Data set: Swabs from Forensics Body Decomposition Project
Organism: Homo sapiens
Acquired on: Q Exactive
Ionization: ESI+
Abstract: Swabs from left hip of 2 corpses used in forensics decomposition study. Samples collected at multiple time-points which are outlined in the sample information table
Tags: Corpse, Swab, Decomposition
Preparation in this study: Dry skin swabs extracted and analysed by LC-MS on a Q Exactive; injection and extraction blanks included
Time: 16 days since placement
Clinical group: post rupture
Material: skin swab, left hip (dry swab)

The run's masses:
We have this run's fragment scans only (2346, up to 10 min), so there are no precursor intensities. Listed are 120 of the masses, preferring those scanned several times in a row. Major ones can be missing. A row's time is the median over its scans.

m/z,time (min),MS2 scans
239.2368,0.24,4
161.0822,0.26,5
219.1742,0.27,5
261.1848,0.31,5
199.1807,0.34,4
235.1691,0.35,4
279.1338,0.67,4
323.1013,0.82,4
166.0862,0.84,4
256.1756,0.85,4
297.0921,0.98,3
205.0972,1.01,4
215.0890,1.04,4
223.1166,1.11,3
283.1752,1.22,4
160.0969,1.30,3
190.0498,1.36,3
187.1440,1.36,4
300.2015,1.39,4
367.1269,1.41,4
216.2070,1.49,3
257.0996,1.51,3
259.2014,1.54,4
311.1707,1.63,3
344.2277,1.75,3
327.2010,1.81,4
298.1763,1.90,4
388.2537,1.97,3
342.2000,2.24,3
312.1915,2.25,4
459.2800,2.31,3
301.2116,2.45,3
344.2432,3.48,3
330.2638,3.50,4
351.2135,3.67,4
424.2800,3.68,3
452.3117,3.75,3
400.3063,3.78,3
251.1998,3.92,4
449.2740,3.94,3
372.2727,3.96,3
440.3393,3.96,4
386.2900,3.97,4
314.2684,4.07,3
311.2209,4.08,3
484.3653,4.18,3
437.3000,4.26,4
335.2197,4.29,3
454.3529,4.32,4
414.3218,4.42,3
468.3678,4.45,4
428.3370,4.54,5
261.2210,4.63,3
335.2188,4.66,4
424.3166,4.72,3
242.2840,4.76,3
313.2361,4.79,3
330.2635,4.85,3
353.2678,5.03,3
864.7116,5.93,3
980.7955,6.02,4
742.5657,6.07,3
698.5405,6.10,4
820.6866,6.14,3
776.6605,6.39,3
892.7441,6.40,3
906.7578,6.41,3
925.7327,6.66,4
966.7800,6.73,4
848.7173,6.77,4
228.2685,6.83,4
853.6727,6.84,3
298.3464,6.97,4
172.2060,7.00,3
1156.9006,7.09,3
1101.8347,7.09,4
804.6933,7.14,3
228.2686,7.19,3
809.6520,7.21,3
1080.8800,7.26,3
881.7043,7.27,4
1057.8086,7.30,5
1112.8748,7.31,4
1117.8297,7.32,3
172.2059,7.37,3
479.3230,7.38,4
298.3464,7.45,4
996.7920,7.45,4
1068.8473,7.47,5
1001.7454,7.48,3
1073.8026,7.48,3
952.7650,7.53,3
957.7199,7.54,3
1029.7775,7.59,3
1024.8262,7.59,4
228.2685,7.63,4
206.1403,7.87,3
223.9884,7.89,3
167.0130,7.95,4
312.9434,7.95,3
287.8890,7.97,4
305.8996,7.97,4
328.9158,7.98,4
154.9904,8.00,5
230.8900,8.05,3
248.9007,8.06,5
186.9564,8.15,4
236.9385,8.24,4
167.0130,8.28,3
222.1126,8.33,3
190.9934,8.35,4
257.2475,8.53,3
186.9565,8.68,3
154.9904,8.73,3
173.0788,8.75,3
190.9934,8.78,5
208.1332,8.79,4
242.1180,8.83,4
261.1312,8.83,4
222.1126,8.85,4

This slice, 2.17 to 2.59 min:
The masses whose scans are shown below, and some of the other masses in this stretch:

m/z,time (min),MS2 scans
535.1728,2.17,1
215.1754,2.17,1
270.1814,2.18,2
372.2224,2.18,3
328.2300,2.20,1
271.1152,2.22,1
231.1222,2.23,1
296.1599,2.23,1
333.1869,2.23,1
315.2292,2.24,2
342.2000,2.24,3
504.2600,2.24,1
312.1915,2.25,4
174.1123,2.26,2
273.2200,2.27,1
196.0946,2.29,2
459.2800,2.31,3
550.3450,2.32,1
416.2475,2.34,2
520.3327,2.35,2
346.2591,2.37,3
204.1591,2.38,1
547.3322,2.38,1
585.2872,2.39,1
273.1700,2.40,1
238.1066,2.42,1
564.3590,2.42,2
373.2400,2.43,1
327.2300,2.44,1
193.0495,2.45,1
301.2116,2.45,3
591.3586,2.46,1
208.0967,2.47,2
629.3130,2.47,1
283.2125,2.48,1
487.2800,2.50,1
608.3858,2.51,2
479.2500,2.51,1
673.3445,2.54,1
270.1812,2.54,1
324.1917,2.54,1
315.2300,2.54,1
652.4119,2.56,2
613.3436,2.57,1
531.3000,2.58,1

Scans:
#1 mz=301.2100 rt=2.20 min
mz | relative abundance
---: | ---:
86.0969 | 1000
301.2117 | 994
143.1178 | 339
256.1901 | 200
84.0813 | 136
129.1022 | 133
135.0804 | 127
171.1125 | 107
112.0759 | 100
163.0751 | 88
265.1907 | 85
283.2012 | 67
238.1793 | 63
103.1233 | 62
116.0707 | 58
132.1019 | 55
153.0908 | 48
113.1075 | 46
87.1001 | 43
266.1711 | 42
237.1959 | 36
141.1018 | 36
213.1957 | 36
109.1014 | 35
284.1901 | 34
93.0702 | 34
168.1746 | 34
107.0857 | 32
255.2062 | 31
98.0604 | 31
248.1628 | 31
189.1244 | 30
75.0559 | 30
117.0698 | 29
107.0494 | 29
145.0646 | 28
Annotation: Tentative composition C15H29N2O4+.
Peak assignments: m/z 301.2117 C15H29N2O4+ precursor; m/z 283.2012 C15H27N2O3+ (loss of H2O); m/z 265.1907 C15H25N2O2+ (loss of 2 H2O); m/z 256.1901 C14H26NO3+ (loss of CH3NO); m/z 238.1793 C14H24NO2+ (loss of CH5NO2); m/z 171.1125 C8H15N2O2+; m/z 163.0751 C10H11O2+; m/z 153.0908 C9H13O2+; m/z 143.1178 C7H15N2O+; m/z 135.0804 C9H11O+; m/z 132.1019 C6H14NO2+; m/z 129.1022 C6H13N2O+; m/z 116.0707 C5H10NO2+; m/z 113.1075 C6H13N2+; m/z 112.0759 C6H10NO+; m/z 103.1233 C5H15N2+; m/z 86.0969 C5H12N+; m/z 84.0813 C5H10N+

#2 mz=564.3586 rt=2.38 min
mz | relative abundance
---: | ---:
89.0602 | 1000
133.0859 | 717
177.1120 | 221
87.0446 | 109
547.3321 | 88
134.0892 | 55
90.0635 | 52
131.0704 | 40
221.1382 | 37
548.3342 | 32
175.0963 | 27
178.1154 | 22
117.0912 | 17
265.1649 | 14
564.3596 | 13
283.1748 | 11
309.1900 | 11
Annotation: Level 2: dodecaethylene glycol | C24H50O13 | [M+NH4]+ | OCCOCCOCCOCCOCCOCCOCCOCCOCCOCCOCCOCCO Regioisomers cannot be ruled out by MS2.
Peak assignments: m/z 564.3596 C24H54NO13+ precursor; m/z 547.3321 C24H51O13+ (loss of NH3); m/z 309.1900 C14H29O7+ from *CCOCCOCCOCCOCCOCCOCCO; m/z 265.1649 C12H25O6+ from *CCOCCOCCOCCOCCOCCO; m/z 221.1382 C10H21O5+ from *CCOCCOCCOCCOCCO; m/z 177.1120 C8H17O4+ from *CCOCCOCCOCCO; m/z 175.0963 C8H15O4+; m/z 133.0859 C6H13O3+ from *CCOCCOCCO; m/z 131.0704 C6H11O3+; m/z 117.0912 C6H13O2+; m/z 89.0602 C4H9O2+ from *CCOCCO; m/z 87.0446 C4H7O2+

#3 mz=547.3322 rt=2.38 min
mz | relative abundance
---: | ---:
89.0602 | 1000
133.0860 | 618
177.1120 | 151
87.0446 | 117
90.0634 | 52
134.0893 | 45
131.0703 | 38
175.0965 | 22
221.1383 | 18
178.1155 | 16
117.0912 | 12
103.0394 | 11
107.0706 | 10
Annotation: Comes out with scan 2, and the two masses fit one molecule, C24H50O13, as [M+NH4]+ there and [M+H]+ here. Likely dodecaethylene glycol, OCCOCCOCCOCCOCCOCCOCCOCCOCCOCCOCCOCCO (C24H50O13, [M+H]+). Class: Organooxygen compounds.
Peak assignments: m/z 177.1120 C8H17O4+ from *CCOCCOCCOCCO; m/z 133.0860 C6H13O3+ from *CCOCCOCCO; m/z 89.0602 C4H9O2+ from *CCOCCO; m/z 87.0446 C4H7O2+
Possible structures for C24H50O13 [M+H]+ (probability): dodecaethylene glycol, OCCOCCOCCOCCOCCOCCOCCOCCOCCOCCOCCOCCO, p=84%; none of these, p=16%

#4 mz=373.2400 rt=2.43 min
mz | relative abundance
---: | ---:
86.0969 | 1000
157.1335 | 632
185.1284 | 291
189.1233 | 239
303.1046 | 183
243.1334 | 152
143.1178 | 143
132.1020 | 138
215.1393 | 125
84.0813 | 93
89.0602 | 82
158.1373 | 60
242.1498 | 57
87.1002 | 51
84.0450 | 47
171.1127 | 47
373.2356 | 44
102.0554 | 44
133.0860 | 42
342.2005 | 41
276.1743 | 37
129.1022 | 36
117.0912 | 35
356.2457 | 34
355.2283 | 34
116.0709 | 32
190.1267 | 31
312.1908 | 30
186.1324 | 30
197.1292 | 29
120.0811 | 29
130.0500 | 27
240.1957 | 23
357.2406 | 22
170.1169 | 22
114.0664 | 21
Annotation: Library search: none. No confident formula. By mass alone: 89.0602 C4H9O2+, 86.0969 C5H12N+, 84.0813 C5H10N+. Commonly read as 86.0969 (leucine or isoleucine immonium), though other structures fit.

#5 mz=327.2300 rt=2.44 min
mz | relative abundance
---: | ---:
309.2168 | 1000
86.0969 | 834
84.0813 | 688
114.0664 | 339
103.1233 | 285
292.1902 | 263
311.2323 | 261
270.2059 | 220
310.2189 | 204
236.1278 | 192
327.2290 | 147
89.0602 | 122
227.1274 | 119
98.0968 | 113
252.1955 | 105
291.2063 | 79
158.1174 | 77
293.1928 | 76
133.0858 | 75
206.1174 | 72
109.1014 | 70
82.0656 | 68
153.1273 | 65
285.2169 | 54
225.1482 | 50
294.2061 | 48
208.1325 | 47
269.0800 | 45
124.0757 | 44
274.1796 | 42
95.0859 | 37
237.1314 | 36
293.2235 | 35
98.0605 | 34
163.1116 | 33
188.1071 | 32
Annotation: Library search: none. No confident formula. By mass alone: 109.1014 C8H13+, 103.1233 C5H15N2+, 98.0968 C6H12N+, 89.0602 C4H9O2+, 86.0969 C5H12N+, 84.0813 C5H10N+, 82.0656 C5H8N+. Commonly read as 86.0969 (leucine or isoleucine immonium), 84.0813 (lysine or pipecolate immonium), though other structures fit.

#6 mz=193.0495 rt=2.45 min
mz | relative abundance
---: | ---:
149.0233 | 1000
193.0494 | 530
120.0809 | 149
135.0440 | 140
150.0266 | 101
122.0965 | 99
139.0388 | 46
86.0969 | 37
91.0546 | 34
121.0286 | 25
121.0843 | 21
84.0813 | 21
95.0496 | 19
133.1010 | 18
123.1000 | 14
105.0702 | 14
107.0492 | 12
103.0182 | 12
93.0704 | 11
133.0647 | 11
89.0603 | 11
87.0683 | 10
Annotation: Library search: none. Formula candidates: C10H9O4+ 0.60. Assuming C10H9O4+: assigned product ions: 149.0233 C8H5O3+, 139.0388 C7H7O3+, 135.0440 C8H7O2+.

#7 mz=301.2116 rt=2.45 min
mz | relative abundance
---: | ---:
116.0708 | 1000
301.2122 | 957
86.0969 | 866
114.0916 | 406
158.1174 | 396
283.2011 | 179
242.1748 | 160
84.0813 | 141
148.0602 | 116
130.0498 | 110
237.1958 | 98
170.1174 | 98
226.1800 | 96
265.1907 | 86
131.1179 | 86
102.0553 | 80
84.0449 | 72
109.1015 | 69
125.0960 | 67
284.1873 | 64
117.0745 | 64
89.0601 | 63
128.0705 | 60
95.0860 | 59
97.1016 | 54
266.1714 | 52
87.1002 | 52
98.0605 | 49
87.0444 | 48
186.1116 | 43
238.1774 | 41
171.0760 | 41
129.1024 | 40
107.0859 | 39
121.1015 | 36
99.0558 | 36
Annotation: Composition C15H29N2O4+; not identified further.
Peak assignments: m/z 301.2122 C15H29N2O4+ precursor; m/z 284.1873 C15H26NO4+ (loss of NH3); m/z 283.2011 C15H27N2O3+ (loss of H2O); m/z 265.1907 C15H25N2O2+ (loss of 2 H2O); m/z 242.1748 C13H24NO3+ (loss of C2H5NO); m/z 237.1958 C14H25N2O+ (loss of CH2O2 + H2O); m/z 226.1800 C13H24NO2+ (loss of C2H5NO2); m/z 171.0760 C7H11N2O3+; m/z 170.1174 C9H16NO2+; m/z 158.1174 C8H16NO2+; m/z 148.0602 C5H10NO4+; m/z 131.1179 C6H15N2O+; m/z 130.0498 C5H8NO3+; m/z 129.1024 C6H13N2O+; m/z 128.0705 C6H10NO2+; m/z 125.0960 C8H13O+; m/z 116.0708 C5H10NO2+; m/z 114.0916 C6H12NO+; m/z 109.1015 C8H13+; m/z 102.0553 C4H8NO2+; m/z 98.0605 C5H8NO+; m/z 97.1016 C7H13+; m/z 95.0860 C7H11+; m/z 87.0444 C4H7O2+; m/z 86.0969 C5H12N+; m/z 84.0813 C5H10N+; m/z 84.0449 C4H6NO+

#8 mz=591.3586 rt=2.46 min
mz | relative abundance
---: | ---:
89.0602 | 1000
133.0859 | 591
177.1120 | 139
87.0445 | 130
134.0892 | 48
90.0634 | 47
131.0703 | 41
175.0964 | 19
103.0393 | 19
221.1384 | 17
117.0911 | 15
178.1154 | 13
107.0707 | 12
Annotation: Neutral formula C26H54O14 ([M+H]+); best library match HO-PEG13-OH, SMILES OCCOCCOCCOCCOCCOCCOCCOCCOCCOCCOCCOCCOCCO.
Peak assignments: m/z 221.1384 C10H21O5+ from *CCOCCOCCOCCOCCO; m/z 177.1120 C8H17O4+ from *CCOCCOCCOCCO; m/z 175.0964 C8H15O4+; m/z 133.0859 C6H13O3+ from *CCOCCOCCO; m/z 131.0703 C6H11O3+; m/z 117.0911 C6H13O2+; m/z 89.0602 C4H9O2+ from *CCOCCO; m/z 87.0445 C4H7O2+

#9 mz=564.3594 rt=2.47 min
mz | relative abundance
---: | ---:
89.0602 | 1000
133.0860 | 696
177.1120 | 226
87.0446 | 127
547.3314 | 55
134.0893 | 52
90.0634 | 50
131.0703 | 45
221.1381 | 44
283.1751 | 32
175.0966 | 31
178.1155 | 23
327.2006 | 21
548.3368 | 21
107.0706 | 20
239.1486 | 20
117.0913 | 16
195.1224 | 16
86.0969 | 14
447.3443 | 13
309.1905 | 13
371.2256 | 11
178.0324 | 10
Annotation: [M+NH4]+ of dodecaethylene glycol (C24H50O13); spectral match. OCCOCCOCCOCCOCCOCCOCCOCCOCCOCCOCCOCCO.
Peak assignments: m/z 547.3314 C24H51O13+ (loss of NH3); m/z 309.1905 C14H29O7+ from *CCOCCOCCOCCOCCOCCOCCO; m/z 221.1381 C10H21O5+ from *CCOCCOCCOCCOCCO; m/z 177.1120 C8H17O4+ from *CCOCCOCCOCCO; m/z 175.0966 C8H15O4+; m/z 133.0860 C6H13O3+ from *CCOCCOCCO; m/z 131.0703 C6H11O3+; m/z 117.0913 C6H13O2+; m/z 89.0602 C4H9O2+ from *CCOCCO; m/z 87.0446 C4H7O2+

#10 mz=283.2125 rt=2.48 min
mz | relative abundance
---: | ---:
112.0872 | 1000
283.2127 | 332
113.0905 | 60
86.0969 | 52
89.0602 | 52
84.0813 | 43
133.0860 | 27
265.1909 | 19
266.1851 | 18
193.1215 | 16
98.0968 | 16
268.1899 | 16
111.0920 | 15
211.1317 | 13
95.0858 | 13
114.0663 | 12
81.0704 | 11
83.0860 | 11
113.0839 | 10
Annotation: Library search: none. Formula candidates: C14H27N4O2+ 0.89. Top candidate: [M+H]+ of C14H26N4O2. Assuming C14H27N4O2+: peaks explained: 112.0872 C5H10N3+, 86.0969 C5H12N+, 84.0813 C5H10N+.

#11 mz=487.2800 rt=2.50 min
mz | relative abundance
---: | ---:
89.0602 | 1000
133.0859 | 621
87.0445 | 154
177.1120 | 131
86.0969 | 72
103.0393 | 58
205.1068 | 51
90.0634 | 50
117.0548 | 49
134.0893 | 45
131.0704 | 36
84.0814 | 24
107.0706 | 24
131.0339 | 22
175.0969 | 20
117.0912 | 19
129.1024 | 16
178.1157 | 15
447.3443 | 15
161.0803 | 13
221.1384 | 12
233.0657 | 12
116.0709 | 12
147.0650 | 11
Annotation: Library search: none. Formula candidates: C27H39N2O6+ 0.30. By mass alone: 103.0393 C4H7O3+, 89.0602 C4H9O2+, 87.0445 C4H7O2+, 86.0969 C5H12N+. Commonly read as 89.0602 (polyethylene glycol unit), though other structures fit.

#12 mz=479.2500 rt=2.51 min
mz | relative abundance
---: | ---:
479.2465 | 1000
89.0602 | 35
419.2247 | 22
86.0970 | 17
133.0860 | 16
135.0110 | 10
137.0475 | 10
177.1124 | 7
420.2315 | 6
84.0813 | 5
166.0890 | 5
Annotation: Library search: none. No confident formula. By mass alone: 89.0602 C4H9O2+, 86.0970 C5H12N+, 84.0813 C5H10N+. Commonly read as 89.0602 (polyethylene glycol unit), 86.0970 (leucine or isoleucine immonium), 84.0813 (lysine or pipecolate immonium), though other structures fit.

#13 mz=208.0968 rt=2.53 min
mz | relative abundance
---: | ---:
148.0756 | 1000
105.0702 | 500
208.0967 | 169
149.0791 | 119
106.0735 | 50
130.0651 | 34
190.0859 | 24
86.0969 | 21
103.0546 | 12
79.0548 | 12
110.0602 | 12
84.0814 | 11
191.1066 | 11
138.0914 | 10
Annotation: C11H14NO3+; most likely C11H13NO3 as [M+H]+. No structure assigned.
Peak assignments: m/z 208.0967 C11H14NO3+ precursor; m/z 148.0756 C9H10NO+ (loss of C2H4O2); m/z 105.0702 C8H9+
Possible structures for C11H13NO3 [M+H]+ (probability): methyl 2-oxo-2-(2-phenylethylamino)acetate, COC(=O)C(=O)NCCc1ccccc1, p=22%; 3-oxo-3-(2-phenylethylamino)propanoic acid, O=C(O)CC(=O)NCCc1ccccc1 (in silico), p=14%; none of these, p=64%

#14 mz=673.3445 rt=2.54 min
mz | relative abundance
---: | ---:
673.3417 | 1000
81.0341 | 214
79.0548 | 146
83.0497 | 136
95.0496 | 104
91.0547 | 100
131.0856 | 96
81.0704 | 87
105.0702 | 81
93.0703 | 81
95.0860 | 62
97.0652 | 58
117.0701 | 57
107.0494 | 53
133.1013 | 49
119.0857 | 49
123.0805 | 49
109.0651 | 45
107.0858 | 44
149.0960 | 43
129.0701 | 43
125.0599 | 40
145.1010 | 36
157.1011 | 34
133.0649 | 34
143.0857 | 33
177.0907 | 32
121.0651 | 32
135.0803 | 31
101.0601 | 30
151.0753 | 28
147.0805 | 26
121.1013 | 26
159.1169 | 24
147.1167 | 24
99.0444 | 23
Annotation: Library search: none. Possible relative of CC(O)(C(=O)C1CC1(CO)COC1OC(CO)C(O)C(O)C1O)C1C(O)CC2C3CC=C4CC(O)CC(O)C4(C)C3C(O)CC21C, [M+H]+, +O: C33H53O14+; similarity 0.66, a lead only. Formula candidates: C33H53O14+ 0.23. By mass alone: 159.1169 C12H15+, 157.1011 C12H13+, 147.1167 C11H15+, 145.1010 C11H13+, 143.0857 C11H11+, 133.1013 C10H13+, 131.0856 C10H11+, 129.0701 C10H9+, 121.1013 C9H13+, 121.0651 C8H9O+, 119.0857 C9H11+, 117.0701 C9H9+, 109.0651 C7H9O+, 107.0858 C8H11+, 107.0494 C7H7O+, 105.0702 C8H9+, 101.0601 C5H9O2+, 99.0444 C5H7O2+, 97.0652 C6H9O+, 95.0860 C7H11+, 95.0496 C6H7O+, 93.0703 C7H9+, 91.0547 C7H7+, 83.0497 C5H7O+, 81.0704 C6H9+, 81.0341 C5H5O+, 79.0548 C6H7+. Commonly read as 91.0547 (benzyl or tropylium), though other structures fit.

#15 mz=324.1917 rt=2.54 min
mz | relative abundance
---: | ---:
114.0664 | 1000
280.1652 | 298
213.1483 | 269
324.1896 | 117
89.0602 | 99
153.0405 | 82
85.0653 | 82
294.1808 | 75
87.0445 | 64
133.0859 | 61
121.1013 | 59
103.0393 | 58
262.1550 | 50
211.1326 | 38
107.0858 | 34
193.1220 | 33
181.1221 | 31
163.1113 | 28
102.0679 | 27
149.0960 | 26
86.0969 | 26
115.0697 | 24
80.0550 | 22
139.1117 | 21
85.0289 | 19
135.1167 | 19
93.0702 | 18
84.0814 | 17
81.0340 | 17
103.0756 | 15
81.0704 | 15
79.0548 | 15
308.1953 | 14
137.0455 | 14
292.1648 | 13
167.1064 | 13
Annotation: Tentative composition C16H26N3O4+. This spectrum alone may not be enough to confirm it.
Peak assignments: m/z 324.1896 C16H26N3O4+ precursor; m/z 294.1808 C15H24N3O3+ (loss of CH2O); m/z 280.1652 C14H22N3O3+ (loss of C2H4O); m/z 262.1550 C14H20N3O2+ (loss of C2H6O2); m/z 213.1483 C12H21O3+; m/z 121.1013 C9H13+; m/z 114.0664 C4H8N3O+; m/z 103.0393 C4H7O3+; m/z 87.0445 C4H7O2+; m/z 85.0653 C5H9O+

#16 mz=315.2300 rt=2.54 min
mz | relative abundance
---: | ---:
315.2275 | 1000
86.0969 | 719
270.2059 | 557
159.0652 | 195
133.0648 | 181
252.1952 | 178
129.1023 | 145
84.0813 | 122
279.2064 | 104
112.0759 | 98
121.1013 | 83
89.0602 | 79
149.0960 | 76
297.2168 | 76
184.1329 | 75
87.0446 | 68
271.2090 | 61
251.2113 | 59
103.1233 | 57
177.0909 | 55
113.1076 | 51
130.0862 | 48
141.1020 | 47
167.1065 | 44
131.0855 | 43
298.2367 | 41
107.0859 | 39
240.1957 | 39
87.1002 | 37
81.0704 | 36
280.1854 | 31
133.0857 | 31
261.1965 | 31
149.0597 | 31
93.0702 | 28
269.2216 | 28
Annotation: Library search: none. No confident formula. By mass alone: 131.0855 C10H11+, 121.1013 C9H13+, 113.1076 C6H13N2+, 112.0759 C6H10NO+, 107.0859 C8H11+, 103.1233 C5H15N2+, 89.0602 C4H9O2+, 87.0446 C4H7O2+, 86.0969 C5H12N+, 84.0813 C5H10N+, 81.0704 C6H9+. Commonly read as 86.0969 (leucine or isoleucine immonium), 84.0813 (lysine or pipecolate immonium), though other structures fit.

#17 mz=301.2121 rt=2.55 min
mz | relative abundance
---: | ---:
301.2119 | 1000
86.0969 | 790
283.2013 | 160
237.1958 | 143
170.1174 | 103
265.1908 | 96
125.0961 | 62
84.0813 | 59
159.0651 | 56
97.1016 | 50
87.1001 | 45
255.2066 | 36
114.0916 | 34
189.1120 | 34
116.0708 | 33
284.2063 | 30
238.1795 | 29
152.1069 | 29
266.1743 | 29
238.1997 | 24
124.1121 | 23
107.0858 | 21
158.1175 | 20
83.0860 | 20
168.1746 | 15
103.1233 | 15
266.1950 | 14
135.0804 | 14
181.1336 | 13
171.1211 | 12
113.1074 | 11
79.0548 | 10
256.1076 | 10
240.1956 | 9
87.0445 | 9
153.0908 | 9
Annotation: Tentative composition C15H29N2O4+.
Peak assignments: m/z 301.2119 C15H29N2O4+ precursor; m/z 283.2013 C15H27N2O3+ (loss of H2O); m/z 265.1908 C15H25N2O2+ (loss of 2 H2O); m/z 255.2066 C14H27N2O2+ (loss of CH2O2); m/z 237.1958 C14H25N2O+ (loss of CH2O2 + H2O); m/z 189.1120 C9H17O4+; m/z 170.1174 C9H16NO2+; m/z 159.0651 C7H11O4+; m/z 125.0961 C8H13O+; m/z 116.0708 C5H10NO2+; m/z 114.0916 C6H12NO+; m/z 97.1016 C7H13+; m/z 86.0969 C5H12N+; m/z 84.0813 C5H10N+

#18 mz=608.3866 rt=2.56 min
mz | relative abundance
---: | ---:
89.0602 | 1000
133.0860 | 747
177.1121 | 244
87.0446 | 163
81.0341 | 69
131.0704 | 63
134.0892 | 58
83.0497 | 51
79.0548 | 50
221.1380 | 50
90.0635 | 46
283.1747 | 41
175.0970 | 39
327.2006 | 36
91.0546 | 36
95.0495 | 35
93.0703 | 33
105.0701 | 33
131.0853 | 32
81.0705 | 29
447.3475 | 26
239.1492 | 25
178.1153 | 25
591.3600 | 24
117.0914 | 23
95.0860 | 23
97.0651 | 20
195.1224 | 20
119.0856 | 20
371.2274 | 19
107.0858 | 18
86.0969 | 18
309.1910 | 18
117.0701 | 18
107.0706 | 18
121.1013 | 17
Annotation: Comes out with scan 8, and together they fit one molecule, C26H54O14, as [M+H]+ there and [M+NH4]+ here. Formula C26H54O14, ion [M+NH4]+. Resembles HO-PEG13-OH (OCCOCCOCCOCCOCCOCCOCCOCCOCCOCCOCCOCCOCCO) but not peak for peak; possibly an isomer.
Peak assignments: m/z 309.1910 C14H29O7+; m/z 221.1380 C10H21O5+; m/z 177.1121 C8H17O4+; m/z 133.0860 C6H13O3+; m/z 117.0914 C6H13O2+; m/z 89.0602 C4H9O2+; m/z 87.0446 C4H7O2+

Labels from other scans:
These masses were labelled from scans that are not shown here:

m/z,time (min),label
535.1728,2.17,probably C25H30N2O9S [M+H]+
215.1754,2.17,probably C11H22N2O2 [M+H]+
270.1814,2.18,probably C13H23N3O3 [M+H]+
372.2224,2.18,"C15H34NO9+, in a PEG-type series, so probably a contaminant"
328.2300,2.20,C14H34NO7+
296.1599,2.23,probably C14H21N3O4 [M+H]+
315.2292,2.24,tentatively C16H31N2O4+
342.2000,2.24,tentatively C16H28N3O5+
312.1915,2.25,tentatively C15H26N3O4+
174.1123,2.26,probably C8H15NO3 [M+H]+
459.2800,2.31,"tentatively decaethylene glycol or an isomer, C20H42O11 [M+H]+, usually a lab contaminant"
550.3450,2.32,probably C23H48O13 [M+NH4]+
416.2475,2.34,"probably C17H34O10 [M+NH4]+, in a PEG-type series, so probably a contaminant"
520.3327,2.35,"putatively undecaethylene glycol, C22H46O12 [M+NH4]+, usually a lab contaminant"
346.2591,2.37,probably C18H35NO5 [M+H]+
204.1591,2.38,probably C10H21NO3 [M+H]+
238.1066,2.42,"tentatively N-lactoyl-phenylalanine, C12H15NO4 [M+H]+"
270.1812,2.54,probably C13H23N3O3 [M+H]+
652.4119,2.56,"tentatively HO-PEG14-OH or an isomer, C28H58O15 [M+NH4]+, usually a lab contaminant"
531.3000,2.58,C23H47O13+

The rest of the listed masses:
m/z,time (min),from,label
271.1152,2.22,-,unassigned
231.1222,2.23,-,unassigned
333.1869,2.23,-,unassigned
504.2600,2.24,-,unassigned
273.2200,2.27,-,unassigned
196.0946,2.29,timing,probably [M+Na]+ of the molecule that gives 174.1123 (C8H15NO3)
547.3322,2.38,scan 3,"likely dodecaethylene glycol, C24H50O13 [M+H]+, usually a lab contaminant"
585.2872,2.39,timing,"probably [M+K]+ of the molecule that gives 547.3322 (likely dodecaethylene glycol), usually a lab contaminant"
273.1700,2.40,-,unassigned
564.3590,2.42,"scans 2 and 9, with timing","probably [M+NH4]+ of the molecule that gives 547.3322 (likely dodecaethylene glycol), usually a lab contaminant"
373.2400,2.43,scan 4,unassigned
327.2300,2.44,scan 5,unassigned
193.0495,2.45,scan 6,unassigned
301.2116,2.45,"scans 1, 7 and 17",tentatively C15H29N2O4+
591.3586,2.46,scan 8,"putatively HO-PEG13-OH, C26H54O14 [M+H]+, usually a lab contaminant"
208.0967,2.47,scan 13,probably C11H13NO3 [M+H]+
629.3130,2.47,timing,"probably [M+K]+ of the molecule that gives 591.3586 (putatively HO-PEG13-OH), usually a lab contaminant"
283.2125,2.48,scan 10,unassigned
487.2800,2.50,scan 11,unassigned
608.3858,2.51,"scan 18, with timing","probably [M+NH4]+ of the molecule that gives 591.3586 (putatively HO-PEG13-OH), usually a lab contaminant"
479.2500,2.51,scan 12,unassigned
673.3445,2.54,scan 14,unassigned
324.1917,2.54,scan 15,tentatively C16H26N3O4+
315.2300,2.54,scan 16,unassigned
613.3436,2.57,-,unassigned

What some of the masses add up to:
- At 2.26 min, 2 masses probably come from one molecule, C8H15NO3: 174.1123 [M+H]+ and 196.0946 [M+Na]+.
- At 2.38 min, 3 masses probably come from one molecule, likely dodecaethylene glycol (C24H50O13), usually a lab contaminant: 547.3322 [M+H]+, 564.3590 [M+NH4]+ and 585.2872 [M+K]+.
- At 2.46 min, 3 masses probably come from one molecule, putatively HO-PEG13-OH (C26H54O14), usually a lab contaminant: 591.3586 [M+H]+, 608.3858 [M+NH4]+ and 629.3130 [M+K]+.